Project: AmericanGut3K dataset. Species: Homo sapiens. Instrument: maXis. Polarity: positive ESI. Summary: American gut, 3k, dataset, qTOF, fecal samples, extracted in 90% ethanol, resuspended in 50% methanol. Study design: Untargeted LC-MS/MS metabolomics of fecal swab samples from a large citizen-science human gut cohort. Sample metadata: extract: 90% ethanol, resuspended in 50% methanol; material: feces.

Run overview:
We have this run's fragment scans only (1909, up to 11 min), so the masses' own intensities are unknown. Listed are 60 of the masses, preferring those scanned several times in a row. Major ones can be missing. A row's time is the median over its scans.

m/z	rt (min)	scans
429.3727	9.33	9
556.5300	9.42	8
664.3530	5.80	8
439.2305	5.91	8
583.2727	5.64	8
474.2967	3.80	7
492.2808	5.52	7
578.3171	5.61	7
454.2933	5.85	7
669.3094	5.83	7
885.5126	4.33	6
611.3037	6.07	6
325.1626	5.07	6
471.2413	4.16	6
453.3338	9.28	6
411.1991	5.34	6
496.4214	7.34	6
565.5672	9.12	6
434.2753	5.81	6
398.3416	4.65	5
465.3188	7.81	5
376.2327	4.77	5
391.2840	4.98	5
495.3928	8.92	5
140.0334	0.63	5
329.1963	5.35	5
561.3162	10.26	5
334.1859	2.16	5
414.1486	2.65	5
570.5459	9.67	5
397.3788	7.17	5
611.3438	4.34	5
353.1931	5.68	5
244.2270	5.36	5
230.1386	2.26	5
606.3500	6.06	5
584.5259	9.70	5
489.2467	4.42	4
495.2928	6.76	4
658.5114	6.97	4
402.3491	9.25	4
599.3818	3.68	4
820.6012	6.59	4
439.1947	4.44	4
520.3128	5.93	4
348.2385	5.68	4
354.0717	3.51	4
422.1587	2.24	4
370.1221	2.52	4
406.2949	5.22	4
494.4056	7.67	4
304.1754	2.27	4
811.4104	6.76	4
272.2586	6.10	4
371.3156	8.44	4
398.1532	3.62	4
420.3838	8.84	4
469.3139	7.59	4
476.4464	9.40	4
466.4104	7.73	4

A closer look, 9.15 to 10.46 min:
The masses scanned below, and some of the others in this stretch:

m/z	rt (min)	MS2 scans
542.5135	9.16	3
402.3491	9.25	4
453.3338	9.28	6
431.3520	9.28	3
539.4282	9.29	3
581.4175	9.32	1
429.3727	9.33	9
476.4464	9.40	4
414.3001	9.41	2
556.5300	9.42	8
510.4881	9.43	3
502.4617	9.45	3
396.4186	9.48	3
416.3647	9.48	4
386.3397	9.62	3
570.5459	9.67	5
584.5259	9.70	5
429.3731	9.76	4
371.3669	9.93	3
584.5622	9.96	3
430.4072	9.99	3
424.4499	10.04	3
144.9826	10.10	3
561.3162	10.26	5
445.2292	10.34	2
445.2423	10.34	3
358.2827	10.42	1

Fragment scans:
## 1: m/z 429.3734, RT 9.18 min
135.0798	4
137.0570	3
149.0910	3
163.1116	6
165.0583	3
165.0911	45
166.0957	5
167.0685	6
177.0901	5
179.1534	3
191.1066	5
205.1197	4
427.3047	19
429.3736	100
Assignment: Composition C29H49O2+; not identified further.
Annotated peaks: m/z 135.0798 C9H11O+ | m/z 163.1116 C11H15O+ | m/z 165.0911 C10H13O2+ | m/z 177.0901 C11H13O2+ | m/z 191.1066 C12H15O2+ | m/z 429.3736 C29H49O2+ (precursor)

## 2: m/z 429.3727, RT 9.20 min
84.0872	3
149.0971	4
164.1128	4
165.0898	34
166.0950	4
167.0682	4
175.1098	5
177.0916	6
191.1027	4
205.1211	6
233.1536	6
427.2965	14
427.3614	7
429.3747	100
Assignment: Composition C29H49O2+; not identified further.
Annotated peaks: m/z 165.0898 C10H13O2+ | m/z 177.0916 C11H13O2+ | m/z 205.1211 C13H17O2+ | m/z 233.1536 C15H21O2+ | m/z 429.3747 C29H49O2+ (precursor)

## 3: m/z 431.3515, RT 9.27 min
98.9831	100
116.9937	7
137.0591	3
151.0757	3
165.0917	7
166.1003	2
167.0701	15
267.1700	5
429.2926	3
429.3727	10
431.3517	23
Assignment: Tentative composition C28H47O3+. This scan alone may not settle the call. Some main peaks are unassigned, so the spectrum may be mixed.

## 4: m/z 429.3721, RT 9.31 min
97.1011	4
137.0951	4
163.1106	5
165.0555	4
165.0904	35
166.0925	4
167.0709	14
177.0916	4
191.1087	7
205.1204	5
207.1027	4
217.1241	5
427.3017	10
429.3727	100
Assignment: Composition C29H49O2+; not identified further.
Annotated peaks: m/z 97.1011 C7H13+ | m/z 137.0951 C9H13O+ | m/z 163.1106 C11H15O+ | m/z 165.0904 C10H13O2+ | m/z 177.0916 C11H13O2+ | m/z 429.3727 C29H49O2+ (precursor)

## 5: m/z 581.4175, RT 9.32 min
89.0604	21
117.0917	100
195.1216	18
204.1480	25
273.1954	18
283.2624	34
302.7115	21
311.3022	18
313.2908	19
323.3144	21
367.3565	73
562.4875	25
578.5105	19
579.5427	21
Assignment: Small ions: 117.0917 C6H13O2+, 89.0604 C4H9O2+. Commonly read as 89.0604 (polyethylene glycol unit), though other structures fit.

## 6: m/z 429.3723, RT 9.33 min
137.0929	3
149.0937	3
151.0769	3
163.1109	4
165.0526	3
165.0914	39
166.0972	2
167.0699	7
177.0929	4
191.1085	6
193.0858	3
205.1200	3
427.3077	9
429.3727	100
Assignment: Composition C29H49O2+; not identified further.
Annotated peaks: m/z 163.1109 C11H15O+ | m/z 165.0914 C10H13O2+ | m/z 429.3727 C29H49O2+ (precursor)

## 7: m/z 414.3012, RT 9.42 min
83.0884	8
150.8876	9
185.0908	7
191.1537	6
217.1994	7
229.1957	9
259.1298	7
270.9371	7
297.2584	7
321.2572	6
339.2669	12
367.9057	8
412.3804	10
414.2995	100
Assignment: Tentative composition C26H40NO3+.

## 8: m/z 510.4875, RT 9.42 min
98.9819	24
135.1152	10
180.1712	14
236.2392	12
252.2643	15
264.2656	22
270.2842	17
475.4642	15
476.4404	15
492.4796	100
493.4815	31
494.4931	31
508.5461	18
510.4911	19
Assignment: Ion C32H64NO3+, likely [M+H]+ of C32H63NO3; structure open.

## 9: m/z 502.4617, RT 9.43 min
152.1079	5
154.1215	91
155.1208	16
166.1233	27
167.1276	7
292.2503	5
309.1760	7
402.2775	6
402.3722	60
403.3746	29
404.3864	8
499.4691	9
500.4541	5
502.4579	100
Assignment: Tentatively N-[2-(4-hydroxyphenyl)ethyl]pentacosanamide, CCCCCCCCCCCCCCCCCCCCCCCCC(=O)NCCc1ccc(O)cc1 or a related isomer (C33H59NO2, [M+H]+). This scan alone may not settle the call.
Chance of each structure for C33H59NO2 [M+H]+: N-[2-(4-hydroxyphenyl)ethyl]pentacosanamide, CCCCCCCCCCCCCCCCCCCCCCCCC(=O)NCCc1ccc(O)cc1 (17%) | something else (83%)
Annotated peaks: m/z 154.1215 C9H16NO+ | m/z 166.1233 C10H16NO+ | m/z 402.3722 C27H48NO+ | m/z 404.3864 C27H50NO+ (C6H10O lost) | m/z 502.4579 C33H60NO2+ (precursor)

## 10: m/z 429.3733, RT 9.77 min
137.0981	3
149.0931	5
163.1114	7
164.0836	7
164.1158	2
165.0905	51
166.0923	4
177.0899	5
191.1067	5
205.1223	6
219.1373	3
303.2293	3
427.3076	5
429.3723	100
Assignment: Composition C29H49O2+; not identified further. Likely class: Prenol lipids.
Annotated peaks: m/z 163.1114 C11H15O+ | m/z 164.0836 C10H12O2+• | m/z 165.0905 C10H13O2+ | m/z 177.0899 C11H13O2+ | m/z 191.1067 C12H15O2+ | m/z 205.1223 C13H17O2+ | m/z 219.1373 C14H19O2+ | m/z 303.2293 C20H31O2+ | m/z 429.3723 C29H49O2+ (precursor)

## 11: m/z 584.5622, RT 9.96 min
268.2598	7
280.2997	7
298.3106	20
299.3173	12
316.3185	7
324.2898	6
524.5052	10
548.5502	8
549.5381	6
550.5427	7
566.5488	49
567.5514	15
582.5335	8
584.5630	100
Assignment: Composition C36H74NO4+; not identified further. Likely class: Sphingolipids.
Annotated peaks: m/z 280.2997 C19H38N+ | m/z 298.3106 C19H40NO+ | m/z 316.3185 C19H42NO2+ | m/z 524.5052 C33H66NO3+ (C3H8O lost) | m/z 566.5488 C36H72NO3+ (H2O lost) | m/z 584.5630 C36H74NO4+ (precursor)

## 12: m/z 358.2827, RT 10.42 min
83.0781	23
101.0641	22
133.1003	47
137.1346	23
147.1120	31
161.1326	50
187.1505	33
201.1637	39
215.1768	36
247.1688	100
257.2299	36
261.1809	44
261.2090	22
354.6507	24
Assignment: Small ions: 161.1326 C12H17+, 147.1120 C6H15N2O2+, 133.1003 C10H13+.

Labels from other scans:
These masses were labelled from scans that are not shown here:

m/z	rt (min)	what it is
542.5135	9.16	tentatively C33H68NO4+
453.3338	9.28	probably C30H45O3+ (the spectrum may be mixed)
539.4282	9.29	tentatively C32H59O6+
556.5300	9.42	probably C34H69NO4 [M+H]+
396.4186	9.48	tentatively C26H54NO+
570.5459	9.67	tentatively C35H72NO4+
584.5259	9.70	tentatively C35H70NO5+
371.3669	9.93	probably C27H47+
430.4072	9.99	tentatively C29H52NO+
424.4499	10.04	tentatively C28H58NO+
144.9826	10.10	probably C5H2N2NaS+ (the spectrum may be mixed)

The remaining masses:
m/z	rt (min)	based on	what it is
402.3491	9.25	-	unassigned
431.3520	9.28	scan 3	tentatively C28H47O3+ (the spectrum may be mixed)
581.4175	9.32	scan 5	unassigned
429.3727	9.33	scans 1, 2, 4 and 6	C29H49O2+
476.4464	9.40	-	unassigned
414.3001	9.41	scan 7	tentatively C26H40NO3+
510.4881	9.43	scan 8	probably C32H63NO3 [M+H]+
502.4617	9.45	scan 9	tentatively N-[2-(4-hydroxyphenyl)ethyl]pentacosanamide or an isomer, C33H59NO2 [M+H]+
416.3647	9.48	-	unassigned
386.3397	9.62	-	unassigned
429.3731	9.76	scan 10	C29H49O2+
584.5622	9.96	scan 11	C36H74NO4+
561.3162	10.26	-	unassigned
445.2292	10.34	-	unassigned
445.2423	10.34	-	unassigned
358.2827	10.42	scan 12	unassigned